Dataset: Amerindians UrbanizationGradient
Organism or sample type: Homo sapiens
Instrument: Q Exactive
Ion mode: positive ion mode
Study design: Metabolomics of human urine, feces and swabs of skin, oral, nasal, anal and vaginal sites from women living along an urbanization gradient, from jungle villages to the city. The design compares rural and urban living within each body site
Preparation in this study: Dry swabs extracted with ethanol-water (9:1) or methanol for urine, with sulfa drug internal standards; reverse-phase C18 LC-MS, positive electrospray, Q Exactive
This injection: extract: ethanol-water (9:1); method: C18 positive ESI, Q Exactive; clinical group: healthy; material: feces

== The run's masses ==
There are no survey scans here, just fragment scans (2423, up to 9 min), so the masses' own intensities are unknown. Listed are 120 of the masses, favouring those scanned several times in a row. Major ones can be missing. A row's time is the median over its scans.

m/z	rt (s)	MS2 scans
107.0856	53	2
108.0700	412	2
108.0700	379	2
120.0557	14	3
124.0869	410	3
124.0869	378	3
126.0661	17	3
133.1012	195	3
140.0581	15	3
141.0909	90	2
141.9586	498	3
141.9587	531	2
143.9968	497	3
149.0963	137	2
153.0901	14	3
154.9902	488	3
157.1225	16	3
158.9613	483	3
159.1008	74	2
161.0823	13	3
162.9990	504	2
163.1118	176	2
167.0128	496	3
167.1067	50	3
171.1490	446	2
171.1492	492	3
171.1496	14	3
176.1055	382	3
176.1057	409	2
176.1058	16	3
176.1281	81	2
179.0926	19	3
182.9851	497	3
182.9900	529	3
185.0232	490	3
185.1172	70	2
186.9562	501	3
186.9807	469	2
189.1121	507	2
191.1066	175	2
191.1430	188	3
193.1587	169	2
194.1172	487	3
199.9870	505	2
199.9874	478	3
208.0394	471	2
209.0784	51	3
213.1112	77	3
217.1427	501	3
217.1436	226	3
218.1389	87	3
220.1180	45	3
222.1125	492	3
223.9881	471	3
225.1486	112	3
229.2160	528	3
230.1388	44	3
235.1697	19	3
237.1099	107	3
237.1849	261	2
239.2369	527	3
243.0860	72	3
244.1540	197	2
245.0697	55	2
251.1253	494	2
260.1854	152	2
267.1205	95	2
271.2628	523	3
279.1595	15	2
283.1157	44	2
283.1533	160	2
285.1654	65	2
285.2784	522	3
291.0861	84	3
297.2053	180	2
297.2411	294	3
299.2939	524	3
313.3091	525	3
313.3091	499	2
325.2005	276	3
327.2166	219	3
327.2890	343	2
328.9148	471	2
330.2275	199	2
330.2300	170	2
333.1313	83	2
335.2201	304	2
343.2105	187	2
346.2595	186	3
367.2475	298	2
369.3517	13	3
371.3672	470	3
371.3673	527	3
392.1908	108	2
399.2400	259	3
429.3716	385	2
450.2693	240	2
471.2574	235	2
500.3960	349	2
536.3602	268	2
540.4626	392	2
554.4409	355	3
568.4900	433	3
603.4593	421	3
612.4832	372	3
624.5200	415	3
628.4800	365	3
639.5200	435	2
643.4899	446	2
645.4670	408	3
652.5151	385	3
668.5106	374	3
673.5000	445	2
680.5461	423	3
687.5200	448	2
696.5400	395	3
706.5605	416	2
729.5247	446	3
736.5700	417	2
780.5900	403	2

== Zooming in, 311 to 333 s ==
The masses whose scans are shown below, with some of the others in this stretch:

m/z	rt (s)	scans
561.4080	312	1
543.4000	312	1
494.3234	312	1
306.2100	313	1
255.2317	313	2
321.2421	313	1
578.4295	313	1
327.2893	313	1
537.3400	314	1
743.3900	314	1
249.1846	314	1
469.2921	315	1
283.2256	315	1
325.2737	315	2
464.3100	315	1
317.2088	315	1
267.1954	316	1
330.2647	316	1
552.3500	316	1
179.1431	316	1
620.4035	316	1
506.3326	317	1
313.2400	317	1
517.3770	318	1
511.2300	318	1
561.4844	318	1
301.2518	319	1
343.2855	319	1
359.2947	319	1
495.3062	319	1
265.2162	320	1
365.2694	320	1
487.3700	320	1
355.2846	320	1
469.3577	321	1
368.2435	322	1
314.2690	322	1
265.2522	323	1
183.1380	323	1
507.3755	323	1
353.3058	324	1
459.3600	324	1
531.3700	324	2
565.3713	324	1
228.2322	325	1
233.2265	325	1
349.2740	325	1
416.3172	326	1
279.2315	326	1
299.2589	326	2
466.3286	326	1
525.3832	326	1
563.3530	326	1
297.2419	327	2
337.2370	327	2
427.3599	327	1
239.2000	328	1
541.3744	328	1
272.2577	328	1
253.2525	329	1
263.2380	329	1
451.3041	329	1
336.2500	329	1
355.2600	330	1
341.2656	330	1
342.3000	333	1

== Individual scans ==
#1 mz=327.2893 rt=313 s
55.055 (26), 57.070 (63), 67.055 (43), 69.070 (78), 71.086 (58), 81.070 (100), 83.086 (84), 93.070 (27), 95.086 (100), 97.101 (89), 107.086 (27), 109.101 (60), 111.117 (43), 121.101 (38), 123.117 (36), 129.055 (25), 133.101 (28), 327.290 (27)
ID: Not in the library, but it fragments like FA 18:1 offset by +44.0262 = +C2H4O. So [M+H]+ of C20H38O3. The link is tentative.
Peaks: m/z 55.055 C4H7+; m/z 57.070 C4H9+; m/z 67.055 C5H7+; m/z 69.070 C5H9+; m/z 71.086 C5H11+; m/z 81.070 C6H9+; m/z 83.086 C6H11+; m/z 93.070 C7H9+; m/z 95.086 C7H11+; m/z 97.101 C7H13+; m/z 107.086 C8H11+; m/z 109.101 C8H13+; m/z 111.117 C8H15+; m/z 123.117 C9H15+; m/z 327.290 precursor

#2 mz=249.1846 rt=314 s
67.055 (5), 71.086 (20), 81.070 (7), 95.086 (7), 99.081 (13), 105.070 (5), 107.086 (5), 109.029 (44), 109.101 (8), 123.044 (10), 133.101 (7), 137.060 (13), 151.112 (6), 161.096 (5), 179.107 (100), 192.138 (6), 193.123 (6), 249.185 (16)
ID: Ion formula C16H25O2+; adduct and structure open.
Peaks: m/z 67.055 C5H7+; m/z 71.086 C5H11+; m/z 81.070 C6H9+; m/z 95.086 C7H11+; m/z 99.081 C6H11O+; m/z 105.070 C8H9+; m/z 107.086 C8H11+; m/z 109.029 C6H5O2+; m/z 109.101 C8H13+; m/z 123.044 C7H7O2+; m/z 137.060 C8H9O2+; m/z 151.112 C10H15O+; m/z 161.096 C11H13O+; m/z 179.107 C11H15O2+; m/z 193.123 C12H17O2+; m/z 249.185 precursor

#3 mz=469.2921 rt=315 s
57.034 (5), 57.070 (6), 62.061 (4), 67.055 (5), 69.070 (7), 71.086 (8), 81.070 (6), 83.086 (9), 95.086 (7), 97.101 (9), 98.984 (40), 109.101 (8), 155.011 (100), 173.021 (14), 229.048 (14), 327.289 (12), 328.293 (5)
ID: [M+H]+ of LPG O-16:1, C22H45O8P.
Peaks: m/z 57.034 C3H5O+; m/z 57.070 C4H9+; m/z 67.055 C5H7+; m/z 69.070 C5H9+; m/z 71.086 C5H11+; m/z 81.070 C6H9+; m/z 83.086 C6H11+; m/z 95.086 C7H11+; m/z 97.101 C7H13+; m/z 98.984 H4O4P+; m/z 109.101 C8H13+; m/z 155.011 C3H8O5P+; m/z 173.021 C3H10O6P+; m/z 229.048 C6H14O7P+; m/z 327.289 C20H39O3+

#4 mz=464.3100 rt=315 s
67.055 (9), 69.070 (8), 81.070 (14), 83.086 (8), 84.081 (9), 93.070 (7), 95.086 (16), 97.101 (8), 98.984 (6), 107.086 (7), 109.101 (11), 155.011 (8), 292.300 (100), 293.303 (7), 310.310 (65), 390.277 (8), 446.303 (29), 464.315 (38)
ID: Likely formula C23H46NO6P ([M+H]+, ion C23H47NO6P+).
Chance of each structure for C23H46NO6P [M+H]+: CCCCCC=CCC=CCCCCCCCCNCCOP(=O)(O)OCC(O)CO (in silico), p=0.13; not listed, p=0.87
Peaks: m/z 67.055 C5H7+; m/z 69.070 C5H9+; m/z 81.070 C6H9+; m/z 83.086 C6H11+; m/z 84.081 C5H10N+; m/z 93.070 C7H9+; m/z 95.086 C7H11+; m/z 97.101 C7H13+; m/z 98.984 H4O4P+; m/z 107.086 C8H11+; m/z 109.101 C8H13+; m/z 155.011 C3H8O5P+; m/z 292.300 C20H38N+; m/z 310.310 C20H40NO+; m/z 390.277 C20H41NO4P+; m/z 446.303 C23H45NO5P+; m/z 464.315 precursor

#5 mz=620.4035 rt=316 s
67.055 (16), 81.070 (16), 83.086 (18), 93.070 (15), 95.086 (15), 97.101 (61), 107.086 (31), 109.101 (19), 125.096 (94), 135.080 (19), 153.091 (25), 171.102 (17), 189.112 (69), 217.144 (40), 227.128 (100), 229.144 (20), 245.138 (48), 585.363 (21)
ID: Likely formula C31H54O11 ([M+NH4]+, ion C31H58NO11+).
Peaks: m/z 67.055 C5H7+; m/z 81.070 C6H9+; m/z 83.086 C6H11+; m/z 93.070 C7H9+; m/z 95.086 C7H11+; m/z 97.101 C7H13+; m/z 107.086 C8H11+; m/z 109.101 C8H13+; m/z 135.080 C9H11O+; m/z 153.091 C9H13O2+; m/z 171.102 C9H15O3+; m/z 189.112 C9H17O4+; m/z 217.144 C11H21O4+; m/z 227.128 C12H19O4+; m/z 229.144 C12H21O4+; m/z 245.138 C12H21O5+; m/z 585.363 C31H53O10+

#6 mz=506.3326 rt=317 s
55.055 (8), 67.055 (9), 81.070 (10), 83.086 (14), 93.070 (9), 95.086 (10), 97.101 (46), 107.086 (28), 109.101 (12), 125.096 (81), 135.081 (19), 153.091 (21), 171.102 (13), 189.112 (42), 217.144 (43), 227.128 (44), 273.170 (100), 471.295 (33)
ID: Likely formula C25H44O9 ([M+NH4]+, ion C25H48NO9+).
Peaks: m/z 55.055 C4H7+; m/z 67.055 C5H7+; m/z 81.070 C6H9+; m/z 83.086 C6H11+; m/z 93.070 C7H9+; m/z 95.086 C7H11+; m/z 97.101 C7H13+; m/z 107.086 C8H11+; m/z 109.101 C8H13+; m/z 135.081 C9H11O+; m/z 153.091 C9H13O2+; m/z 171.102 C9H15O3+; m/z 189.112 C9H17O4+; m/z 217.144 C11H21O4+; m/z 227.128 C12H19O4+; m/z 273.170 C14H25O5+; m/z 471.295 C25H43O8+

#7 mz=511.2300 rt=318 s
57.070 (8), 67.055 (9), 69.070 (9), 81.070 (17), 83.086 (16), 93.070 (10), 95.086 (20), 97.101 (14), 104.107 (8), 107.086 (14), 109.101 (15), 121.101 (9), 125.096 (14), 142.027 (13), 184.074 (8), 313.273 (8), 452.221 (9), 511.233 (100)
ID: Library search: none. Formula candidates: C24H35N2O10+ 0.09. Small ions: 109.101 C8H13+, 107.086 C8H11+, 104.107 C5H14NO+, 97.101 C7H13+, 95.086 C7H11+, 93.070 C7H9+, 83.086 C6H11+, 81.070 C6H9+, 69.070 C5H9+, 67.055 C5H7+, 57.070 C4H9+. Commonly read as 104.107 (choline), though other structures fit.

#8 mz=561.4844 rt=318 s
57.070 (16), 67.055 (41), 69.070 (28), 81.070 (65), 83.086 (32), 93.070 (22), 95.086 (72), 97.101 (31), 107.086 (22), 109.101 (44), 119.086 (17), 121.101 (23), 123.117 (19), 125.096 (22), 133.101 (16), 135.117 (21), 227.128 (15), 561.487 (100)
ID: Ion formula probably C36H65O4+. This scan alone may not settle the call.
Peaks: m/z 57.070 C4H9+; m/z 67.055 C5H7+; m/z 69.070 C5H9+; m/z 81.070 C6H9+; m/z 83.086 C6H11+; m/z 93.070 C7H9+; m/z 95.086 C7H11+; m/z 97.101 C7H13+; m/z 107.086 C8H11+; m/z 109.101 C8H13+; m/z 119.086 C9H11+; m/z 123.117 C9H15+; m/z 227.128 C12H19O4+; m/z 561.487 precursor

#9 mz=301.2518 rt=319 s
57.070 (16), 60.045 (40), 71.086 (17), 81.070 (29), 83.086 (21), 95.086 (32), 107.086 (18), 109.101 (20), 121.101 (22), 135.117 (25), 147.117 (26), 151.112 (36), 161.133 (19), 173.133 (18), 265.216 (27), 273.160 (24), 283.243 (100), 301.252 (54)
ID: Ion formula C21H33O+; adduct and structure open.
Peaks: m/z 57.070 C4H9+; m/z 71.086 C5H11+; m/z 81.070 C6H9+; m/z 83.086 C6H11+; m/z 95.086 C7H11+; m/z 107.086 C8H11+; m/z 109.101 C8H13+; m/z 147.117 C11H15+; m/z 151.112 C10H15O+; m/z 161.133 C12H17+; m/z 173.133 C13H17+; m/z 283.243 C21H31+; m/z 301.252 precursor

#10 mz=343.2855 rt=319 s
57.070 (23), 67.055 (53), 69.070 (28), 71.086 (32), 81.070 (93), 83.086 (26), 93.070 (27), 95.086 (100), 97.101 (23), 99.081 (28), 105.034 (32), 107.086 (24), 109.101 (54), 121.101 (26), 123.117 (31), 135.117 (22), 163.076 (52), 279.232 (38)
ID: Likely formula C20H38O4 ([M+H]+, ion C20H39O4+).
Peaks: m/z 57.070 C4H9+; m/z 67.055 C5H7+; m/z 69.070 C5H9+; m/z 71.086 C5H11+; m/z 81.070 C6H9+; m/z 83.086 C6H11+; m/z 93.070 C7H9+; m/z 95.086 C7H11+; m/z 97.101 C7H13+; m/z 99.081 C6H11O+; m/z 105.034 C7H5O+; m/z 107.086 C8H11+; m/z 109.101 C8H13+; m/z 123.117 C9H15+; m/z 279.232 C18H31O2+

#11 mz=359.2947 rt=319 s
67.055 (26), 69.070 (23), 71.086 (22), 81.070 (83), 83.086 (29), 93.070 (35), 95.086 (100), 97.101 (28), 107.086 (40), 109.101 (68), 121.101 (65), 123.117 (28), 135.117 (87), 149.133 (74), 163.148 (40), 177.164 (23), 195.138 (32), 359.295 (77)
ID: Ion formula C24H39O2+; adduct and structure open.
Peaks: m/z 67.055 C5H7+; m/z 69.070 C5H9+; m/z 71.086 C5H11+; m/z 81.070 C6H9+; m/z 83.086 C6H11+; m/z 93.070 C7H9+; m/z 95.086 C7H11+; m/z 97.101 C7H13+; m/z 107.086 C8H11+; m/z 109.101 C8H13+; m/z 123.117 C9H15+; m/z 149.133 C11H17+; m/z 163.148 C12H19+; m/z 177.164 C13H21+; m/z 195.138 C12H19O2+; m/z 359.295 precursor

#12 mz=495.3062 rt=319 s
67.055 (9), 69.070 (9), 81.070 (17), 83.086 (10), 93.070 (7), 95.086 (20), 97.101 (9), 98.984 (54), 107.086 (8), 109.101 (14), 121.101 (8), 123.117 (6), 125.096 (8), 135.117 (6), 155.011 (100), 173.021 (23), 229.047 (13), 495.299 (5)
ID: Likely formula C24H47O8P ([M+H]+, ion C24H48O8P+). Class: Glycerophospholipids.
Peaks: m/z 67.055 C5H7+; m/z 69.070 C5H9+; m/z 81.070 C6H9+; m/z 83.086 C6H11+; m/z 93.070 C7H9+; m/z 95.086 C7H11+; m/z 97.101 C7H13+; m/z 98.984 H4O4P+; m/z 107.086 C8H11+; m/z 109.101 C8H13+; m/z 123.117 C9H15+; m/z 155.011 C3H8O5P+; m/z 173.021 C3H10O6P+; m/z 229.047 C6H14O7P+

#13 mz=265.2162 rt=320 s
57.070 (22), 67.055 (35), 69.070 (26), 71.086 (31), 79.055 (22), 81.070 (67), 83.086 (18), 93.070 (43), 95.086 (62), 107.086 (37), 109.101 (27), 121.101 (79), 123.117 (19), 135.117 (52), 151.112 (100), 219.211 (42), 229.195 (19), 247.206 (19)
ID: Ion formula C17H29O2+; adduct and structure open.
Peaks: m/z 57.070 C4H9+; m/z 67.055 C5H7+; m/z 69.070 C5H9+; m/z 71.086 C5H11+; m/z 79.055 C6H7+; m/z 81.070 C6H9+; m/z 83.086 C6H11+; m/z 93.070 C7H9+; m/z 95.086 C7H11+; m/z 107.086 C8H11+; m/z 109.101 C8H13+; m/z 123.117 C9H15+; m/z 151.112 C10H15O+; m/z 219.211 C16H27+; m/z 229.195 C17H25+; m/z 247.206 C17H27O+

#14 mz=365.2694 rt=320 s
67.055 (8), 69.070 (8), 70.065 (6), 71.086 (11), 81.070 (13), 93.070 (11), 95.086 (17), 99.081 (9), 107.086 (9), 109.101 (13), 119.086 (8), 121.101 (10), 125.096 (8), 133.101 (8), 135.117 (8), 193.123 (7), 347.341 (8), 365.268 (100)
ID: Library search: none. No confident formula. Small ions: 119.086 C9H11+, 109.101 C8H13+, 107.086 C8H11+, 99.081 C6H11O+, 95.086 C7H11+, 93.070 C7H9+, 81.070 C6H9+, 71.086 C5H11+, 70.065 C4H8N+, 69.070 C5H9+, 67.055 C5H7+. Commonly read as 70.065 (proline immonium), though other structures fit.

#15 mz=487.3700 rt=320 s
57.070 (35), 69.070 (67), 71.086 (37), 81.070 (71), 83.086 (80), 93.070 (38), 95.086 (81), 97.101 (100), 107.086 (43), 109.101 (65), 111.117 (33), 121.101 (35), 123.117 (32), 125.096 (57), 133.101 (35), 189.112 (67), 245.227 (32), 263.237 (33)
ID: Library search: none. Formula candidates: C33H47N2O+ 0.37; C32H52ClO+ 0.12. Small ions: 123.117 C9H15+, 111.117 C8H15+, 109.101 C8H13+, 107.086 C8H11+, 97.101 C7H13+, 95.086 C7H11+, 93.070 C7H9+, 83.086 C6H11+, 81.070 C6H9+, 71.086 C5H11+, 69.070 C5H9+, 57.070 C4H9+.

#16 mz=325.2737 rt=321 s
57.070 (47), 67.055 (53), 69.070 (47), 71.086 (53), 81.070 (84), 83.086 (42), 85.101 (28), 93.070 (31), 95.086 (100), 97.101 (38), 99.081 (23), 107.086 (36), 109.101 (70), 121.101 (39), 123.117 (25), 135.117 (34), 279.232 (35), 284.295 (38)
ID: Elutes with scan 10, and together they fit one molecule, C20H38O4, as [M+H]+ there and [M+H-H2O]+ here. So this ion is probably C20H37O3+.
Peaks: m/z 57.070 C4H9+; m/z 67.055 C5H7+; m/z 69.070 C5H9+; m/z 71.086 C5H11+; m/z 81.070 C6H9+; m/z 83.086 C6H11+; m/z 85.101 C6H13+; m/z 93.070 C7H9+; m/z 95.086 C7H11+; m/z 97.101 C7H13+; m/z 99.081 C6H11O+; m/z 107.086 C8H11+; m/z 109.101 C8H13+; m/z 123.117 C9H15+

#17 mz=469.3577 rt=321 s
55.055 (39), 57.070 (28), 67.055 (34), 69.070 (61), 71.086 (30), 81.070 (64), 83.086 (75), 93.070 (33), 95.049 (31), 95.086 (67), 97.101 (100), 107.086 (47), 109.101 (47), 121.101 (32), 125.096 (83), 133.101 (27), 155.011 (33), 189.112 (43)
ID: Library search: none. No confident formula. Small ions: 109.101 C8H13+, 107.086 C8H11+, 97.101 C7H13+, 95.086 C7H11+, 95.049 C6H7O+, 93.070 C7H9+, 83.086 C6H11+, 81.070 C6H9+, 71.086 C5H11+, 69.070 C5H9+, 67.055 C5H7+, 57.070 C4H9+, 55.055 C4H7+.

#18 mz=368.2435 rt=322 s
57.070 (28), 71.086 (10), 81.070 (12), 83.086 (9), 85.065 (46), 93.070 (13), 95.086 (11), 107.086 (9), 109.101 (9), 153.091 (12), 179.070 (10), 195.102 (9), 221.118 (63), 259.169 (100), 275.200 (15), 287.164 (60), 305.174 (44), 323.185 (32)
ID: Likely formula C20H30O5 ([M+NH4]+, ion C20H34NO5+).
Peaks: m/z 57.070 C4H9+; m/z 71.086 C5H11+; m/z 81.070 C6H9+; m/z 83.086 C6H11+; m/z 85.065 C5H9O+; m/z 93.070 C7H9+; m/z 95.086 C7H11+; m/z 107.086 C8H11+; m/z 109.101 C8H13+; m/z 153.091 C9H13O2+; m/z 179.070 C10H11O3+; m/z 195.102 C11H15O3+; m/z 221.118 C13H17O3+; m/z 259.169 C17H23O2+; m/z 275.200 C18H27O2+; m/z 287.164 C18H23O3+; m/z 305.174 C18H25O4+; m/z 323.185 C18H27O5+

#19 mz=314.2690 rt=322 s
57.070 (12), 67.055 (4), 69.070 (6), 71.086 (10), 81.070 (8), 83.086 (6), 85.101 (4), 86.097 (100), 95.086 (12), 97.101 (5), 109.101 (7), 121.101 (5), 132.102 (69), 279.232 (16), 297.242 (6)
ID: Ion formula C18H36NO3+; adduct and structure open.
Peaks: m/z 57.070 C4H9+; m/z 67.055 C5H7+; m/z 69.070 C5H9+; m/z 71.086 C5H11+; m/z 81.070 C6H9+; m/z 83.086 C6H11+; m/z 85.101 C6H13+; m/z 95.086 C7H11+; m/z 97.101 C7H13+; m/z 109.101 C8H13+; m/z 279.232 C18H31O2+; m/z 297.242 C18H33O3+

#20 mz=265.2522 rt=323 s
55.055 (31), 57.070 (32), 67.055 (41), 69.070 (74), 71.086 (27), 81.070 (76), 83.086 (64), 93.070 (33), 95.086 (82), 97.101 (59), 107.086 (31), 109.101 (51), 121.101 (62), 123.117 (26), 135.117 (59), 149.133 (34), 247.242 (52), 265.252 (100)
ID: Ion formula C18H33O+; adduct and structure open.
Peaks: m/z 55.055 C4H7+; m/z 57.070 C4H9+; m/z 67.055 C5H7+; m/z 69.070 C5H9+; m/z 71.086 C5H11+; m/z 81.070 C6H9+; m/z 83.086 C6H11+; m/z 93.070 C7H9+; m/z 95.086 C7H11+; m/z 97.101 C7H13+; m/z 107.086 C8H11+; m/z 109.101 C8H13+; m/z 123.117 C9H15+; m/z 149.133 C11H17+; m/z 247.242 C18H31+; m/z 265.252 precursor

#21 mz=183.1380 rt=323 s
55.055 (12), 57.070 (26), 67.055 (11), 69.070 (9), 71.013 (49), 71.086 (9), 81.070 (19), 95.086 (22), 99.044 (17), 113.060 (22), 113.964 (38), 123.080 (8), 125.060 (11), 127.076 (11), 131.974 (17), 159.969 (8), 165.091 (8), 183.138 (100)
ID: Likely formula C11H18O2 ([M+H]+, ion C11H19O2+).
Peaks: m/z 55.055 C4H7+; m/z 57.070 C4H9+; m/z 67.055 C5H7+; m/z 69.070 C5H9+; m/z 71.013 C3H3O2+; m/z 71.086 C5H11+; m/z 81.070 C6H9+; m/z 95.086 C7H11+; m/z 99.044 C5H7O2+; m/z 113.060 C6H9O2+; m/z 125.060 C7H9O2+; m/z 127.076 C7H11O2+; m/z 183.138 precursor

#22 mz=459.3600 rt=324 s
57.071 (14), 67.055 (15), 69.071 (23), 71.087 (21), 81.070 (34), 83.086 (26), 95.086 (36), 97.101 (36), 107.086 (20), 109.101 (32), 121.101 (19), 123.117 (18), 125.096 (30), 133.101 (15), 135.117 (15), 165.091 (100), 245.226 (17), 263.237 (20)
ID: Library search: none. Formula candidates: C26H52O4P+ 0.10. Small ions: 123.117 C9H15+, 109.101 C8H13+, 107.086 C8H11+, 97.101 C7H13+, 95.086 C7H11+, 83.086 C6H11+, 81.070 C6H9+.

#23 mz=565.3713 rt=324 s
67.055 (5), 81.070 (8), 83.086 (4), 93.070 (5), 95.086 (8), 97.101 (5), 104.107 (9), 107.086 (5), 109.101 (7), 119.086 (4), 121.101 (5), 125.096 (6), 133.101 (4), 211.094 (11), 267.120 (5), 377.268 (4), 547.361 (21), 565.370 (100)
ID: Ion formula probably C30H54NaO8+.
Peaks: m/z 67.055 C5H7+; m/z 81.070 C6H9+; m/z 83.086 C6H11+; m/z 93.070 C7H9+; m/z 95.086 C7H11+; m/z 97.101 C7H13+; m/z 107.086 C8H11+; m/z 109.101 C8H13+; m/z 119.086 C9H11+; m/z 211.094 C9H16NaO4+; m/z 267.120 C12H20NaO5+; m/z 547.361 C30H52NaO7+; m/z 565.370 precursor

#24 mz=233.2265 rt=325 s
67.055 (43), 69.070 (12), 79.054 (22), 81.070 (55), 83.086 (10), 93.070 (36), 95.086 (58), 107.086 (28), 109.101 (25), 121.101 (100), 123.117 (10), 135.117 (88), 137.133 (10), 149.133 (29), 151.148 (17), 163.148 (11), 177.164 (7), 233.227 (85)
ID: Ion formula C17H29+; adduct and structure open.
Peaks: m/z 67.055 C5H7+; m/z 69.070 C5H9+; m/z 79.054 C6H7+; m/z 81.070 C6H9+; m/z 83.086 C6H11+; m/z 93.070 C7H9+; m/z 95.086 C7H11+; m/z 107.086 C8H11+; m/z 109.101 C8H13+; m/z 123.117 C9H15+; m/z 137.133 C10H17+; m/z 149.133 C11H17+; m/z 151.148 C11H19+; m/z 163.148 C12H19+; m/z 177.164 C13H21+; m/z 233.227 precursor

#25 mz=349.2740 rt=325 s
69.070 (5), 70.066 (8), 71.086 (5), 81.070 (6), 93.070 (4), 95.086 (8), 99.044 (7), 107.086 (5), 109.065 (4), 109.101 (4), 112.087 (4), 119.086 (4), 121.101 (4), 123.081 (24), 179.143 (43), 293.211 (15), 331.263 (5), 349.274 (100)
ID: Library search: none. No confident formula. Mass differences fit H2O to 331.263, C4H8 to 293.211. Small ions: 119.086 C9H11+, 109.101 C8H13+, 107.086 C8H11+, 95.086 C7H11+, 93.070 C7H9+, 81.070 C6H9+, 71.086 C5H11+, 70.066 C4H8N+, 69.070 C5H9+. Commonly read as 70.066 (proline immonium), though other structures fit.

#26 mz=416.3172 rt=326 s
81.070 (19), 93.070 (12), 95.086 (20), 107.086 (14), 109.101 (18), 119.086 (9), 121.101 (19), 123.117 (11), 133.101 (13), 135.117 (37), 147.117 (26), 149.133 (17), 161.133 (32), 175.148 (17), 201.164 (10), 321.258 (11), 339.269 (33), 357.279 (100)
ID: Ion formula C26H42NO3+; adduct and structure open.
Peaks: m/z 81.070 C6H9+; m/z 93.070 C7H9+; m/z 95.086 C7H11+; m/z 107.086 C8H11+; m/z 109.101 C8H13+; m/z 119.086 C9H11+; m/z 123.117 C9H15+; m/z 147.117 C11H15+; m/z 149.133 C11H17+; m/z 161.133 C12H17+; m/z 175.148 C13H19+; m/z 201.164 C15H21+; m/z 321.258 C24H33+; m/z 339.269 C24H35O+; m/z 357.279 C24H37O2+

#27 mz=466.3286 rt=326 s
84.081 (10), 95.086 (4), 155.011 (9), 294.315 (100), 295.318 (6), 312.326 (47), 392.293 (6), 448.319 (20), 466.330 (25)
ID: Likely formula C23H48NO6P ([M+H]+, ion C23H49NO6P+). Class: Glycerophospholipids.
Peaks: m/z 84.081 C5H10N+; m/z 95.086 C7H11+; m/z 155.011 C3H8O5P+; m/z 294.315 C20H40N+; m/z 312.326 C20H42NO+; m/z 392.293 C20H43NO4P+; m/z 448.319 C23H47NO5P+; m/z 466.330 precursor

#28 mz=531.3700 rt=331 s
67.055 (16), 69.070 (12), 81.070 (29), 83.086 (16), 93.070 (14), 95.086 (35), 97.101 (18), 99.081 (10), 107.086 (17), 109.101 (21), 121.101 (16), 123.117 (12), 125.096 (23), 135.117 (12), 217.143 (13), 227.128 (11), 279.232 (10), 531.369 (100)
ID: Ion formula probably C32H51O6+. This scan alone may not settle the call.
Peaks: m/z 67.055 C5H7+; m/z 69.070 C5H9+; m/z 81.070 C6H9+; m/z 83.086 C6H11+; m/z 93.070 C7H9+; m/z 95.086 C7H11+; m/z 97.101 C7H13+; m/z 99.081 C6H11O+; m/z 107.086 C8H11+; m/z 109.101 C8H13+; m/z 123.117 C9H15+; m/z 217.143 C11H21O4+; m/z 227.128 C12H19O4+; m/z 279.232 C18H31O2+; m/z 531.369 precursor

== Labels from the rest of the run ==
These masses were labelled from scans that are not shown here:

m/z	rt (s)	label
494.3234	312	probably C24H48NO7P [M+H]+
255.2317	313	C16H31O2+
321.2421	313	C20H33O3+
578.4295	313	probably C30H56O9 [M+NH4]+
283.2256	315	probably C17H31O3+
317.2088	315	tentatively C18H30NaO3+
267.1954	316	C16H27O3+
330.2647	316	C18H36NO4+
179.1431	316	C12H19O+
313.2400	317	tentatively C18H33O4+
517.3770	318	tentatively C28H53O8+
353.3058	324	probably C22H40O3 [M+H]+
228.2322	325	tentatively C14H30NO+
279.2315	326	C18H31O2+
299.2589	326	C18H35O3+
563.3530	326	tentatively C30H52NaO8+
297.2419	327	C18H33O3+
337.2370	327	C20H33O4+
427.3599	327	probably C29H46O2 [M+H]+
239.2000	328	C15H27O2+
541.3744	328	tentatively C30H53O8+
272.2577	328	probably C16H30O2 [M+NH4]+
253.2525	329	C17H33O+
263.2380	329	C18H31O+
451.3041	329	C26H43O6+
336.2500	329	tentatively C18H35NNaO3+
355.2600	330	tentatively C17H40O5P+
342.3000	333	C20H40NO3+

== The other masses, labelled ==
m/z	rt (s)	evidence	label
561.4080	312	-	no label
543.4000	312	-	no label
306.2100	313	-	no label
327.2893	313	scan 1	probably C20H38O3 [M+H]+
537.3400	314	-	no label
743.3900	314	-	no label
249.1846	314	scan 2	C16H25O2+
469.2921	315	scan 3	LPG O-16:1, C22H45O8P [M+H]+
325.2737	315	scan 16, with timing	probably [M+H-H2O]+ of the molecule that gives 343.2855 (C20H38O4)
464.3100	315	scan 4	probably C23H46NO6P [M+H]+
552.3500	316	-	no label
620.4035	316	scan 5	probably C31H54O11 [M+NH4]+
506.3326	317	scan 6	probably C25H44O9 [M+NH4]+
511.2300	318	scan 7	no label
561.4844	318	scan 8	tentatively C36H65O4+
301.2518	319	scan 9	C21H33O+
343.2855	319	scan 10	probably C20H38O4 [M+H]+
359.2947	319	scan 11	C24H39O2+
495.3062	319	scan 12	probably C24H47O8P [M+H]+
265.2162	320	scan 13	C17H29O2+
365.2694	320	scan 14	no label
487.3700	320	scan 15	no label
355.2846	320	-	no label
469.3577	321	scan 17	no label
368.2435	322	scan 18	probably C20H30O5 [M+NH4]+
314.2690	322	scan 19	C18H36NO3+
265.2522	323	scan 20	C18H33O+
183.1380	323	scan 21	probably C11H18O2 [M+H]+
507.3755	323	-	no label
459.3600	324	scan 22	no label
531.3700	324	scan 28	tentatively C32H51O6+
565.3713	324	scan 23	tentatively C30H54NaO8+
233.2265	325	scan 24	C17H29+
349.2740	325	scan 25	no label
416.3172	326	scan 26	C26H42NO3+
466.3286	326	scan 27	probably C23H48NO6P [M+H]+
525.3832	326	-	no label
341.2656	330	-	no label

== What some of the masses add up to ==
- At 319 s, 2 masses probably come from one molecule, C20H38O4: 343.2855 [M+H]+ and 325.2737 [M+H-H2O]+.